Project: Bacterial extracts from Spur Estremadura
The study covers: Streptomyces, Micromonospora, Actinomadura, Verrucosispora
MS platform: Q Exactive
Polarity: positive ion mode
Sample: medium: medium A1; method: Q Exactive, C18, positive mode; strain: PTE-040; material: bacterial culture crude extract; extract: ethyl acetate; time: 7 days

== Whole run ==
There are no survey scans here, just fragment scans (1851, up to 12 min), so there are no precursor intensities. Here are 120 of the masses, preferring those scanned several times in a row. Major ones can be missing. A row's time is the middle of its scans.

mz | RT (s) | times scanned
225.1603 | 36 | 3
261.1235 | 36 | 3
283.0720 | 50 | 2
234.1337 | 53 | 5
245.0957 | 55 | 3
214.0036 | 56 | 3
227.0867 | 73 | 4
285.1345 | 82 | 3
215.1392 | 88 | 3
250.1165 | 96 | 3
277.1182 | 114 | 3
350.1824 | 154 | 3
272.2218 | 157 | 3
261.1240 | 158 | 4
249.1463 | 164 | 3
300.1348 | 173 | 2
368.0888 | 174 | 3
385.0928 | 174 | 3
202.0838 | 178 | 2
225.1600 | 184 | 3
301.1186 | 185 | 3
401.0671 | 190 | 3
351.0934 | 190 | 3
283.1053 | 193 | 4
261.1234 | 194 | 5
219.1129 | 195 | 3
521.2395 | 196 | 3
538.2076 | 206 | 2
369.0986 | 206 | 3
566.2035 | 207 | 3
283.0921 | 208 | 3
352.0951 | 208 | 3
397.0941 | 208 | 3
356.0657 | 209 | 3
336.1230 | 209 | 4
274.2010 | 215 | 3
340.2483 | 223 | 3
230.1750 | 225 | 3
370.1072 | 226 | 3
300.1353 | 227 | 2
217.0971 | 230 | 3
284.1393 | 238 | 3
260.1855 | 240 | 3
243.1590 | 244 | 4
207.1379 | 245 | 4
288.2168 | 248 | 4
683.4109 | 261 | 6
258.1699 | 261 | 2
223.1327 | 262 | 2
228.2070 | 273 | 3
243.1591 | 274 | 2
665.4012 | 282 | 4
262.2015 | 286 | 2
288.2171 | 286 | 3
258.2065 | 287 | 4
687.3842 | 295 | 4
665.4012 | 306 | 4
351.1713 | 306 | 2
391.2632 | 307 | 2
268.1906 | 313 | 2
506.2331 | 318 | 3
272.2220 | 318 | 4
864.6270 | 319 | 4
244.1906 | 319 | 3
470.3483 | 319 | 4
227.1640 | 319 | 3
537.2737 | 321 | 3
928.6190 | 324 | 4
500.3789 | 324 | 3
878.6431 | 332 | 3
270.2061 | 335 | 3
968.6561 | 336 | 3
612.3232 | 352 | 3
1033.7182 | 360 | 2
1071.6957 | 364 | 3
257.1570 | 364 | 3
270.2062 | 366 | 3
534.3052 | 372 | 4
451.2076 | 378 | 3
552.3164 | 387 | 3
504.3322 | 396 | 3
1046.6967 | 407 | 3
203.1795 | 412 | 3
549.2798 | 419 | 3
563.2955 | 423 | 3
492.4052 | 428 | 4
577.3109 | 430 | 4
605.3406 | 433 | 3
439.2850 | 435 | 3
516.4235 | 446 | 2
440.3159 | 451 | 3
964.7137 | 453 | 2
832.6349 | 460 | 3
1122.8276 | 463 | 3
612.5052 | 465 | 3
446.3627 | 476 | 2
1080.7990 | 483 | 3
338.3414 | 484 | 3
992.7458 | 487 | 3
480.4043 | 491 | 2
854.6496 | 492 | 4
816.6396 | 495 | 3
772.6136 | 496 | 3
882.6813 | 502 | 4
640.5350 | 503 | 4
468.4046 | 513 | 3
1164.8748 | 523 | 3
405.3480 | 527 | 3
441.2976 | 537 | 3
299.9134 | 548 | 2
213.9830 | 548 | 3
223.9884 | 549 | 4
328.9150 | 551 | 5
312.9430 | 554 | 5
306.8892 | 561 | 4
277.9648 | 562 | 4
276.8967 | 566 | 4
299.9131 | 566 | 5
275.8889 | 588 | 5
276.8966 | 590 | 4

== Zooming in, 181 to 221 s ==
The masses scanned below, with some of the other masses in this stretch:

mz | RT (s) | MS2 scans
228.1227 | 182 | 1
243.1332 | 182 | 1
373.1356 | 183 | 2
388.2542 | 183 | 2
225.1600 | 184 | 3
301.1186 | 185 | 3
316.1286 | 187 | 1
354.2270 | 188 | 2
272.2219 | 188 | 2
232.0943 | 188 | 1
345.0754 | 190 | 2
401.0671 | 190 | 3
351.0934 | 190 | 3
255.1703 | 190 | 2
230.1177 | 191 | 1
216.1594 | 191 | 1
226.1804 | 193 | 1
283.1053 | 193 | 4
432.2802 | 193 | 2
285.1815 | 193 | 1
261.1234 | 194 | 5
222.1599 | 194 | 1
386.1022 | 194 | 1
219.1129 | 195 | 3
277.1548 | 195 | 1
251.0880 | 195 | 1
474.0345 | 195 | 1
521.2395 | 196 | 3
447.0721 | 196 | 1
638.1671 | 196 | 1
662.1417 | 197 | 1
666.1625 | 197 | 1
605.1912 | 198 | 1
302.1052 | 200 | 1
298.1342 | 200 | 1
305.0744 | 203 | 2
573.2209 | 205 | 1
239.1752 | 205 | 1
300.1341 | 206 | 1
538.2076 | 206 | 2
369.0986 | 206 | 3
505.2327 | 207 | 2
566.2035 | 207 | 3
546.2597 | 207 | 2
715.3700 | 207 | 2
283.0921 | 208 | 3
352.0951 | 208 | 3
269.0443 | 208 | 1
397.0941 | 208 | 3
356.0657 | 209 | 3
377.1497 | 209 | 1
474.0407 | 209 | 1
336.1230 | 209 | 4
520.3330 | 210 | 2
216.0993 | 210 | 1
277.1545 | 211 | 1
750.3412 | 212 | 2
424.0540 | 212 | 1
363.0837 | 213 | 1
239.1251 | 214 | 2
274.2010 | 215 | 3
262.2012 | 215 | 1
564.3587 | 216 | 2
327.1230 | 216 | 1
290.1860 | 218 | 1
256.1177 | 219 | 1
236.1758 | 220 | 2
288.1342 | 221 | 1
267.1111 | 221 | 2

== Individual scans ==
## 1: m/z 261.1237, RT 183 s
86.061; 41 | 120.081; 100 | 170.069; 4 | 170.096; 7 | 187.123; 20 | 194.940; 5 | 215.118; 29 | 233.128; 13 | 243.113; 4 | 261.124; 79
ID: [M+H]+ of C14H16N2O3. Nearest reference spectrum cyclo(-L-Phe-D-6-Hyp), O=C1C(Cc2ccccc2)NC(=O)C2(O)CCCN12; the fit is partial, so an isomer is as likely. Belongs to Organic acids and derivatives / Carboxylic acids and derivatives.
Annotated peaks: 261.124 C14H17N2O3+ precursor; 215.118 C13H15N2O+ (loss of CH2O2); 187.123 C12H15N2+ (loss of C2H2O3); 170.096 C12H12N+ (loss of C2H5NO3); 120.081 C8H10N+; 86.061 C4H8NO+

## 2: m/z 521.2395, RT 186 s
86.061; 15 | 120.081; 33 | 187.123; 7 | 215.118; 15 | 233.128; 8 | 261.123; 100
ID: Elutes with scan 1, and the two masses fit one molecule, C14H16N2O3, as [M+H]+ there and [2M+H]+ here. That would make the ion C28H33N4O6+.
Annotated peaks: 261.123 C14H17N2O3+; 233.128 C13H17N2O2+; 215.118 C13H15N2O+; 187.123 C12H15N2+; 120.081 C8H10N+; 86.061 C4H8NO+

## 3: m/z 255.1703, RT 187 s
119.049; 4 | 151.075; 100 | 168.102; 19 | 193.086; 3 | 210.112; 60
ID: Likely formula C13H19NO3 ([M+NH4]+, ion C13H23N2O3+). (p = 0.86).
Annotated peaks: 210.112 C11H16NO3+ (loss of C2H7N); 168.102 C9H14NO2+ (loss of C4H9NO); 151.075 C9H11O2+; 119.049 C8H7O+
Structure candidates for C13H19NO3 [M+NH4]+, most likely first: CCCC(=O)NCCc1ccc(O)c(OC)c1 (in silico): 15%; COc1cc(CCNC(=O)C(C)C)ccc1O (in silico): 6%; something else: 79%

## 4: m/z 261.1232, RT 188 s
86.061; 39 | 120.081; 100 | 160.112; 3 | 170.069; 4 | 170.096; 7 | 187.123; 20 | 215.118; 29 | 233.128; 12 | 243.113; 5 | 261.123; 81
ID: Formula C14H16N2O3, ion [M+H]+. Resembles cyclo(-L-Phe-D-6-Hyp) (O=C1C(Cc2ccccc2)NC(=O)C2(O)CCCN12) but not peak for peak; possibly an isomer.
Annotated peaks: 261.123 C14H17N2O3+ precursor; 215.118 C13H15N2O+ (loss of CH2O2); 187.123 C12H15N2+ (loss of C2H2O3); 170.096 C12H12N+ (loss of C2H5NO3); 160.112 C11H14N+; 120.081 C8H10N+; 86.061 C4H8NO+

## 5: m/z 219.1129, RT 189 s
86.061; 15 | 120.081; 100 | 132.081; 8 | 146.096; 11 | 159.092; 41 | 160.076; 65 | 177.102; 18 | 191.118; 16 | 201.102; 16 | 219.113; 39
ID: Likely formula C12H14N2O2 ([M+H]+, ion C12H15N2O2+). (p = 0.86).
Annotated peaks: 219.113 C12H15N2O2+ precursor; 201.102 C12H13N2O+ (loss of H2O); 191.118 C11H15N2O+ (loss of CO); 177.102 C10H13N2O+ (loss of C2H2O); 160.076 C10H10NO+ (loss of C2H5NO); 159.092 C10H11N2+ (loss of C2H4O2); 146.096 C10H12N+ (loss of C2H3NO2); 132.081 C9H10N+ (loss of C3H5NO2); 120.081 C8H10N+ (loss of C4H5NO2); 86.061 C4H8NO+
Structure candidates for C12H14N2O2 [M+H]+, most likely first: Cyclo(L-Phe-Ala), CC1NC(=O)C(Cc2ccccc2)NC1=O: 31%; something else: 69%

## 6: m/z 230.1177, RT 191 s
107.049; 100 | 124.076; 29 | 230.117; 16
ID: Ion formula C14H16NO2+; adduct and structure open. (p = 1.00).
Annotated peaks: 230.117 C14H16NO2+ precursor; 124.076 C7H10NO+; 107.049 C7H7O+

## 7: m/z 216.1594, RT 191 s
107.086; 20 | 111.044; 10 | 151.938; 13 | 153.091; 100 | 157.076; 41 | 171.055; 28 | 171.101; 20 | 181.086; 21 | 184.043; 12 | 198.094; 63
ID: Ion formula C11H22NO3+; adduct and structure open. Much of the strong signal is not assigned to this ion.

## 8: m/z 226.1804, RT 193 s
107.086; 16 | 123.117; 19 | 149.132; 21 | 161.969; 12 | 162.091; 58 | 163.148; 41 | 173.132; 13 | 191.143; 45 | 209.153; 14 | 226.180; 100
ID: Likely formula C13H20O2 ([M+NH4]+, ion C13H24NO2+). (p = 0.82).
Annotated peaks: 226.180 C13H24NO2+ precursor; 209.153 C13H21O2+ (loss of NH3); 191.143 C13H19O+ (loss of H2O + NH3); 173.132 C13H17+ (loss of 2 H2O + NH3); 163.148 C12H19+ (loss of CH5NO2); 149.132 C11H17+ (loss of C2H7NO2); 123.117 C9H15+; 107.086 C8H11+

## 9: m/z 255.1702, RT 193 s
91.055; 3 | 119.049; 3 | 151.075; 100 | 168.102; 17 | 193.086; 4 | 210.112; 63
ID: Likely formula C13H19NO3 ([M+NH4]+, ion C13H23N2O3+). (p = 0.86).
Annotated peaks: 210.112 C11H16NO3+ (loss of C2H7N); 168.102 C9H14NO2+ (loss of C4H9NO); 151.075 C9H11O2+
Structure candidates for C13H19NO3 [M+NH4]+, most likely first: CCCC(=O)NCCc1ccc(O)c(OC)c1 (in silico): 15%; COc1cc(CCNC(=O)C(C)C)ccc1O (in silico): 6%; something else: 79%

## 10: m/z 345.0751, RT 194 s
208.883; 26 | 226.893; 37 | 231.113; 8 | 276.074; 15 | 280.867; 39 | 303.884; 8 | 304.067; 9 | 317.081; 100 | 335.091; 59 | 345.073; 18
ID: Likely inorganic or metal-containing ion. (p = 0.80)

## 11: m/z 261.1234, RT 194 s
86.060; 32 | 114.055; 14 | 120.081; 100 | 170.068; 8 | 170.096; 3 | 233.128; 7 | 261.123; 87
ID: Ion formula C14H17N2O3+; adduct and structure open. (p = 1.00). Likely class: Carboxylic acids and derivatives.
Annotated peaks: 261.123 C14H17N2O3+ precursor; 233.128 C13H17N2O2+ (loss of CO); 120.081 C8H10N+; 114.055 C5H8NO2+; 86.060 C4H8NO+

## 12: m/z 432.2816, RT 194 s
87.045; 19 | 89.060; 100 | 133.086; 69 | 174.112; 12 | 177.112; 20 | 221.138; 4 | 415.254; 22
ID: [M+NH4]+ of C18H38O10, probably Nonaethylene glycol, OCCOCCOCCOCCOCCOCCOCCOCCOCCO. (p = 0.88). Likely class: Organooxygen compounds.
Annotated peaks: 415.254 C18H39O10+ (loss of NH3); 177.112 C8H17O4+ (piece *CCOCCOCCOCCO); 174.112 C8H16NO3+; 133.086 C6H13O3+ (piece *CCOCCOCCO); 89.060 C4H9O2+ (piece *CCOCCO); 87.045 C4H7O2+
Structure candidates for C18H38O10 [M+NH4]+, most likely first: Nonaethylene glycol, OCCOCCOCCOCCOCCOCCOCCOCCOCCO: 88%; something else: 12%

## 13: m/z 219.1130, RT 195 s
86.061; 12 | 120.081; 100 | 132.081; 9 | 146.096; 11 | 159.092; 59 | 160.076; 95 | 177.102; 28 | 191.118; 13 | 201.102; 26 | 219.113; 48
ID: Ion formula C12H15N2O2+; adduct and structure open. (p = 1.00).
Annotated peaks: 219.113 C12H15N2O2+ precursor; 201.102 C12H13N2O+ (loss of H2O); 191.118 C11H15N2O+ (loss of CO); 177.102 C10H13N2O+ (loss of C2H2O); 160.076 C10H10NO+ (loss of C2H5NO); 159.092 C10H11N2+ (loss of C2H4O2); 146.096 C10H12N+ (loss of C2H3NO2); 132.081 C9H10N+ (loss of C3H5NO2); 120.081 C8H10N+ (loss of C4H5NO2); 86.061 C4H8NO+

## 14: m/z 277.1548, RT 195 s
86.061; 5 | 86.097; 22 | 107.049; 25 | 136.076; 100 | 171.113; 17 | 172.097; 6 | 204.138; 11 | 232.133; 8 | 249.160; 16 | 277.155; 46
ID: Level 2: Cyclo(Tyr-Leu) | C15H20N2O3 | [M+H]+ | C(c1ccc(O)cc1)C1NC(=O)C(CC(C)C)NC1=O No standard was run, so an isomer is possible.
Annotated peaks: 277.155 C15H21N2O3+ precursor; 249.160 C14H21N2O2+ (loss of CO); 232.133 C14H18NO2+ (loss of CH3NO); 204.138 C13H18NO+ (loss of C2H3NO2); 171.113 C8H15N2O2+; 136.076 C8H10NO+; 107.049 C7H7O+; 86.097 C5H12N+

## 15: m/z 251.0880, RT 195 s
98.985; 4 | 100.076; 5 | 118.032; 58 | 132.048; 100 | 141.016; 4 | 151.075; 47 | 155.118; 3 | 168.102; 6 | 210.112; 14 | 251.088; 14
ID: Tentative formulas, best first: C9H19N2O2S2+, score 0.18.

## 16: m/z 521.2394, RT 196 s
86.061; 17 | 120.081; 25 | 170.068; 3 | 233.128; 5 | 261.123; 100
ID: This mass peaks at the same time as that of scan 1, and the two masses fit one molecule, C14H16N2O3, as [M+H]+ there and [2M+H]+ here. So this ion is probably C28H33N4O6+.
Annotated peaks: 261.123 C14H17N2O3+; 233.128 C13H17N2O2+; 120.081 C8H10N+; 86.061 C4H8NO+

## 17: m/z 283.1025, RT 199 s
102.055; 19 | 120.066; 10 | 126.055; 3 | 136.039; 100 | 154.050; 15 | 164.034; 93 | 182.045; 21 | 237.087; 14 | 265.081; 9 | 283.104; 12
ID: This mass peaks at the same time as that of scan 1, and the two masses fit one molecule, C14H16N2O3, as [M+H]+ there and [M+Na]+ here. From this scan alone: By mass alone: 154.050 C7H8NO3+, 120.066 C4H10NO3+, 102.055 C4H8NO2+.

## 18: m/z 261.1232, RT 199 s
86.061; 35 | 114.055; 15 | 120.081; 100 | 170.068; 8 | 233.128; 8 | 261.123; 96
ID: Ion formula C14H17N2O3+; adduct and structure open. (p = 1.00). Likely class: Carboxylic acids and derivatives.
Annotated peaks: 261.123 C14H17N2O3+ precursor; 233.128 C13H17N2O2+ (loss of CO); 120.081 C8H10N+; 114.055 C5H8NO2+; 86.061 C4H8NO+

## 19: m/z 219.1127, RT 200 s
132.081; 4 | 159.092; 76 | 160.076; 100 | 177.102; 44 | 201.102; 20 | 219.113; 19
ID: Likely formula C12H14N2O2 ([M+H]+, ion C12H15N2O2+). (p = 1.00).
Annotated peaks: 219.113 C12H15N2O2+ precursor; 201.102 C12H13N2O+ (loss of H2O); 177.102 C10H13N2O+ (loss of C2H2O); 160.076 C10H10NO+ (loss of C2H5NO); 159.092 C10H11N2+ (loss of C2H4O2); 132.081 C9H10N+ (loss of C3H5NO2)
Structure candidates for C12H14N2O2 [M+H]+, most likely first: N-Acetylserotonin, CC(=O)NCCc1c[nH]c2ccc(O)cc12: 11%; 3a-acetoxyl-1,2,3,3a,8,8a-hexahydropyrrolo-[2,3-b]indol, CC(=O)OC12CCNC1Nc1ccccc12: 3%; something else: 86%

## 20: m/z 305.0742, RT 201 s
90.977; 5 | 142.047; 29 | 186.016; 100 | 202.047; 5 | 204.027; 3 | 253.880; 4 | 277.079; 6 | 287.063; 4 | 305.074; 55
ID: Likely formula C12H14N2O6 ([M+Na]+, ion C12H14N2NaO6+). (p = 0.97).
Annotated peaks: 305.074 C12H14N2NaO6+ precursor; 277.079 C11H14N2NaO5+ (loss of CO); 202.047 C9H9NNaO3+; 186.016 C8H5NNaO3+; 142.047 C4H9NNaO3+
Structure candidates for C12H14N2O6 [M+Na]+, most likely first: N-(3-formamido-2-hydroxybenzoyl)-l-threonine, CC(O)C(NC(=O)c1cccc(NC=O)c1O)C(=O)O: 40%; COC(=O)C(CO)NC(=O)c1cccc(NC=O)c1O: 9%; something else: 51%

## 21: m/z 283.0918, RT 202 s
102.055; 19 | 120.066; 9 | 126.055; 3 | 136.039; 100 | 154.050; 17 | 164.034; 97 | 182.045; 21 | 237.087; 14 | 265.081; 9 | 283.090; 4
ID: Appears at about the same time as scan 20, and the two masses fit one molecule, C12H14N2O6, as [M+Na]+ there and [M+H]+ here. That would make the ion C12H15N2O6+.
Annotated peaks: 283.090 C12H15N2O6+ precursor; 265.081 C12H13N2O5+ (loss of H2O); 237.087 C11H13N2O4+ (loss of CH2O2); 182.045 C8H8NO4+; 164.034 C8H6NO3+; 154.050 C7H8NO3+; 136.039 C7H6NO2+; 126.055 C6H8NO2+; 120.066 C4H10NO3+; 102.055 C4H8NO2+

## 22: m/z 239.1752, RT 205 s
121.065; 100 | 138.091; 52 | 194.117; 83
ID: Likely formula C13H19NO2 ([M+NH4]+, ion C13H23N2O2+). (p = 0.87). Likely class: Phenols.
Annotated peaks: 194.117 C11H16NO2+ (loss of C2H7N); 138.091 C8H12NO+; 121.065 C8H9O+
Structure candidates for C13H19NO2 [M+NH4]+, most likely first: CCC(C)C(=O)NCCc1ccc(O)cc1: 13%; C5:0 Tyramine, CCCCC(=O)NCCc1ccc(O)cc1: 8%; N-[2-(4-hydroxyphenyl)ethyl]-3-methylbutanamide, CC(C)CC(=O)NCCc1ccc(O)cc1: 6%; something else: 73%

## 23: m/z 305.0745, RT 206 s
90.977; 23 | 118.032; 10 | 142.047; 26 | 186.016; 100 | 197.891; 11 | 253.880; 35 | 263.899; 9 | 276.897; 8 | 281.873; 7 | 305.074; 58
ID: Likely formula C12H14N2O6 ([M+Na]+, ion C12H14N2NaO6+). (p = 0.96).
Annotated peaks: 305.074 C12H14N2NaO6+ precursor; 186.016 C8H5NNaO3+; 142.047 C4H9NNaO3+
Structure candidates for C12H14N2O6 [M+Na]+, most likely first: N-(3-formamido-2-hydroxybenzoyl)-l-threonine, CC(O)C(NC(=O)c1cccc(NC=O)c1O)C(=O)O: 40%; COC(=O)C(CO)NC(=O)c1cccc(NC=O)c1O: 9%; something else: 51%

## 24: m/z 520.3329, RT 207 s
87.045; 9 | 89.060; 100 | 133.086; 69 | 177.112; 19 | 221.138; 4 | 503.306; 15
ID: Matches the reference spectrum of undecaethylene glycol. Formula C22H46O12, ion [M+NH4]+, structure OCCOCCOCCOCCOCCOCCOCCOCCOCCOCCOCCO. Stereochemistry is not determined. Compound class: Organic oxygen compounds / Organooxygen compounds.
Annotated peaks: 503.306 C22H47O12+ (loss of NH3); 221.138 C10H21O5+ (piece *CCOCCOCCOCCOCCO); 177.112 C8H17O4+ (piece *CCOCCOCCOCCO); 133.086 C6H13O3+ (piece *CCOCCOCCO); 89.060 C4H9O2+ (piece *CCOCCO); 87.045 C4H7O2+

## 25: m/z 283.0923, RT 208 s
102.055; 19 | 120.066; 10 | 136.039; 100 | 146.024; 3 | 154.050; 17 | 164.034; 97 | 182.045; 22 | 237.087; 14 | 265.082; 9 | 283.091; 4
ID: Comes out with scan 20, and together they fit one molecule, C12H14N2O6, as [M+Na]+ there and [M+H]+ here. That would make the ion C12H15N2O6+.
Annotated peaks: 283.091 C12H15N2O6+ precursor; 265.082 C12H13N2O5+ (loss of H2O); 237.087 C11H13N2O4+ (loss of CH2O2); 182.045 C8H8NO4+; 164.034 C8H6NO3+; 154.050 C7H8NO3+; 136.039 C7H6NO2+; 120.066 C4H10NO3+; 102.055 C4H8NO2+

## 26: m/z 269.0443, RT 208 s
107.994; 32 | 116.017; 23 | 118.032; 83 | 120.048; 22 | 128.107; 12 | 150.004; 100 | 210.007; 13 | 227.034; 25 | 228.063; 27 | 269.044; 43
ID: Likely formula C8H16N2O2S3 ([M+H]+, ion C8H17N2O2S3+). (p = 0.98). Likely class: Carboxylic acids and derivatives.
Annotated peaks: 269.044 C8H17N2O2S3+ precursor; 227.034 C6H15N2OS3+ (loss of C2H2O); 210.007 C6H12NOS3+ (loss of C2H5NO); 150.004 C4H8NOS2+; 128.107 C7H14NO+; 120.048 C4H10NOS+; 118.032 C4H8NOS+; 116.017 C4H6NOS+; 107.994 C2H6NS2+
Structure candidates for C8H16N2O2S3 [M+H]+, most likely first: N-[2-(2-acetamidoethyltrisulfanyl)ethyl]acetamide, CC(=O)NCCSSSCCNC(C)=O: 48%; something else: 52%

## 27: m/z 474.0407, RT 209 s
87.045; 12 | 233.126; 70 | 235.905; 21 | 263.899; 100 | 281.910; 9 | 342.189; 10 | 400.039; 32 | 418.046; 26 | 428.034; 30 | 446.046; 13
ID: Precursor loses CO to 446.046, C2H2O3 to 400.039.

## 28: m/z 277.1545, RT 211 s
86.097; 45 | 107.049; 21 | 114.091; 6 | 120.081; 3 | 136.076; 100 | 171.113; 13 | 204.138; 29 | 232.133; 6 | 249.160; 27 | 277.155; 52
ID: Putatively Cyclo(Tyr-Leu) (C15H20N2O3, [M+H]+): CC(C)CC1NC(=O)C(Cc2ccc(O)cc2)NC1=O Stereochemistry is not determined.
Annotated peaks: 277.155 C15H21N2O3+ precursor; 249.160 C14H21N2O2+ (loss of CO); 232.133 C14H18NO2+ (loss of CH3NO); 204.138 C13H18NO+ (loss of C2H3NO2); 171.113 C8H15N2O2+; 136.076 C8H10NO+; 114.091 C6H12NO+; 107.049 C7H7O+; 86.097 C5H12N+

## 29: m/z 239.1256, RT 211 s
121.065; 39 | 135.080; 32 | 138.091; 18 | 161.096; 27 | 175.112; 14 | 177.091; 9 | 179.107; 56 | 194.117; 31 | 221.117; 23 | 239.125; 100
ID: Best ion formula, uncertain: C11H20NaO4+. (p = 0.59).
Annotated peaks: 239.125 C11H20NaO4+ precursor; 179.107 C11H15O2+; 161.096 C11H13O+; 135.080 C9H11O+; 121.065 C8H9O+

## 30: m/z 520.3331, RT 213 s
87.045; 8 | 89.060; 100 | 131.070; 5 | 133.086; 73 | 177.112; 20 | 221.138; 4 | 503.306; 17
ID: C22H46O12, seen as [M+NH4]+. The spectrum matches undecaethylene glycol, OCCOCCOCCOCCOCCOCCOCCOCCOCCOCCOCCO (MSI level 2). Isomers are not excluded. Compound class: Organic oxygen compounds / Organooxygen compounds.
Annotated peaks: 503.306 C22H47O12+ (loss of NH3); 221.138 C10H21O5+ (piece *CCOCCOCCOCCOCCO); 177.112 C8H17O4+ (piece *CCOCCOCCOCCO); 133.086 C6H13O3+ (piece *CCOCCOCCO); 131.070 C6H11O3+; 89.060 C4H9O2+ (piece *CCOCCO); 87.045 C4H7O2+

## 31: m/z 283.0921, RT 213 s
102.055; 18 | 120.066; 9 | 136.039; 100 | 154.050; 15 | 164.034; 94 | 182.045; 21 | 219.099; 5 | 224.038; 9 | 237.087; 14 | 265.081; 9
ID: This mass peaks at the same time as that of scan 20, and together they fit one molecule, C12H14N2O6, as [M+Na]+ there and [M+H]+ here. So this ion is probably C12H15N2O6+.
Annotated peaks: 265.081 C12H13N2O5+ (loss of H2O); 237.087 C11H13N2O4+ (loss of CH2O2); 182.045 C8H8NO4+; 164.034 C8H6NO3+; 154.050 C7H8NO3+; 136.039 C7H6NO2+; 120.066 C4H10NO3+; 102.055 C4H8NO2+

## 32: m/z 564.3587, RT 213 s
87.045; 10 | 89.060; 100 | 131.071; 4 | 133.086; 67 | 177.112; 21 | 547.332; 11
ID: Neutral formula C24H50O13 ([M+NH4]+); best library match dodecaethylene glycol, SMILES OCCOCCOCCOCCOCCOCCOCCOCCOCCOCCOCCOCCO.
Annotated peaks: 547.332 C24H51O13+ (loss of NH3); 177.112 C8H17O4+ (piece *CCOCCOCCOCCO); 133.086 C6H13O3+ (piece *CCOCCOCCO); 131.071 C6H11O3+; 89.060 C4H9O2+ (piece *CCOCCO); 87.045 C4H7O2+

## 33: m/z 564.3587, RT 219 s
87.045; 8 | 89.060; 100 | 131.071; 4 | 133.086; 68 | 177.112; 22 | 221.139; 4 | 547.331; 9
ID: dodecaethylene glycol, C24H50O13, [M+NH4]+, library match (level 2). SMILES OCCOCCOCCOCCOCCOCCOCCOCCOCCOCCOCCOCCO.
Annotated peaks: 547.331 C24H51O13+ (loss of NH3); 177.112 C8H17O4+ (piece *CCOCCOCCOCCO); 133.086 C6H13O3+ (piece *CCOCCOCCO); 131.071 C6H11O3+; 89.060 C4H9O2+ (piece *CCOCCO); 87.045 C4H7O2+

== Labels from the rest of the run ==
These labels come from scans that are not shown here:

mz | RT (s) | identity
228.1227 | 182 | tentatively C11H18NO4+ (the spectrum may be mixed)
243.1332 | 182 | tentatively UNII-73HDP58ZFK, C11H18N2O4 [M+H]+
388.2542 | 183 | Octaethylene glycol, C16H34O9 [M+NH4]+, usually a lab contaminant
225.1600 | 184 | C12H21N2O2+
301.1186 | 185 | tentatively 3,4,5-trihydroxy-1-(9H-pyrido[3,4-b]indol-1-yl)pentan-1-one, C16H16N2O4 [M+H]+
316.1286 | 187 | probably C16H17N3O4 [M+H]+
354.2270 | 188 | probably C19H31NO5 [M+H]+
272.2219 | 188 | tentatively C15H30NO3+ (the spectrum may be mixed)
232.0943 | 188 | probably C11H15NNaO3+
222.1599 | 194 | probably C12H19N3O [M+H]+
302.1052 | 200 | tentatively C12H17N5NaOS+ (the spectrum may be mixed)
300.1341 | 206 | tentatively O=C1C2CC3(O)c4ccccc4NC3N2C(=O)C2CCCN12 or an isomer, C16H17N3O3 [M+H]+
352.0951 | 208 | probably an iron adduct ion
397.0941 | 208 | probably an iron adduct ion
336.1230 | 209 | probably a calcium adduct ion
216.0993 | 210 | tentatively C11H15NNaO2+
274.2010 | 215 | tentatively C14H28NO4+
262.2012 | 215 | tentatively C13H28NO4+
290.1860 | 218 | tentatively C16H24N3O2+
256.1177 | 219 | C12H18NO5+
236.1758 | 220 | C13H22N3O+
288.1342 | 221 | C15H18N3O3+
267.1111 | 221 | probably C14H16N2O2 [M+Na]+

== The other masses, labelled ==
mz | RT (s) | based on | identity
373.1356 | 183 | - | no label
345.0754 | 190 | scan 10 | probably an inorganic or metal-containing ion
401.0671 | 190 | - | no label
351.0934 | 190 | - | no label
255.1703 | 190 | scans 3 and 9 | probably C13H19NO3 [M+NH4]+
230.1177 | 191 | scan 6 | C14H16NO2+
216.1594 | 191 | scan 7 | probably C11H22NO3+ (the spectrum may be mixed)
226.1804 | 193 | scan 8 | probably C13H20O2 [M+NH4]+
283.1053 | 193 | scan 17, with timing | probably [M+Na]+ of the molecule that gives 261.1234 (tentatively cyclo(-L-Phe-D-6-Hyp) or an isomer)
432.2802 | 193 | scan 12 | likely Nonaethylene glycol, C18H38O10 [M+NH4]+, usually a lab contaminant
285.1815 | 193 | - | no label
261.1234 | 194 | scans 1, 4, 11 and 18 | tentatively cyclo(-L-Phe-D-6-Hyp) or an isomer, C14H16N2O3 [M+H]+
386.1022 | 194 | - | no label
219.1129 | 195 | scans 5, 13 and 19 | probably C12H14N2O2 [M+H]+
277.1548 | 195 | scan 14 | putatively Cyclo(Tyr-Leu) or an isomer, C15H20N2O3 [M+H]+
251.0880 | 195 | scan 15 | no label
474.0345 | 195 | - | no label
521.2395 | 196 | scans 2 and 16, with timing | probably [2M+H]+ of the molecule that gives 261.1234 (tentatively cyclo(-L-Phe-D-6-Hyp) or an isomer)
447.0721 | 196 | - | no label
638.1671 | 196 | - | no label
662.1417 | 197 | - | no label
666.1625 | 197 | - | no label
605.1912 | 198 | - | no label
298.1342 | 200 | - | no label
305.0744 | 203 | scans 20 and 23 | probably C12H14N2O6 [M+Na]+
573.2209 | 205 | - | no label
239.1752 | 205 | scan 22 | probably C13H19NO2 [M+NH4]+
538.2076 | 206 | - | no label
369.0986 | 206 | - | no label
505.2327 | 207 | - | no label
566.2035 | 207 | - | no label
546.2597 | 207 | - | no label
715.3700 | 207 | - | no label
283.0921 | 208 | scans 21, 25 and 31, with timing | probably [M+H]+ of the molecule that gives 305.0744 (C12H14N2O6)
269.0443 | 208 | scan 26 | probably C8H16N2O2S3 [M+H]+
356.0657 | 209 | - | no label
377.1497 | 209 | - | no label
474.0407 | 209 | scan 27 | no label
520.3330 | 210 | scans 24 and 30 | putatively undecaethylene glycol, C22H46O12 [M+NH4]+, usually a lab contaminant
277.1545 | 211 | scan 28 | putatively Cyclo(Tyr-Leu) or an isomer, C15H20N2O3 [M+H]+
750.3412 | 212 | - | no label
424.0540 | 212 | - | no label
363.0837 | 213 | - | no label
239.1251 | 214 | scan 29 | tentatively C11H20NaO4+
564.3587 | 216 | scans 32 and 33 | putatively dodecaethylene glycol, C24H50O13 [M+NH4]+, usually a lab contaminant
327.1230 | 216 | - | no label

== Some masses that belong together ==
- At 194 s, 3 masses probably come from one molecule, tentatively cyclo(-L-Phe-D-6-Hyp) or an isomer (C14H16N2O3): 261.1234 [M+H]+, 283.1053 [M+Na]+ and 521.2395 [2M+H]+.
- At 203 s, 2 masses probably come from one molecule, C12H14N2O6: 305.0744 [M+Na]+ and 283.0921 [M+H]+.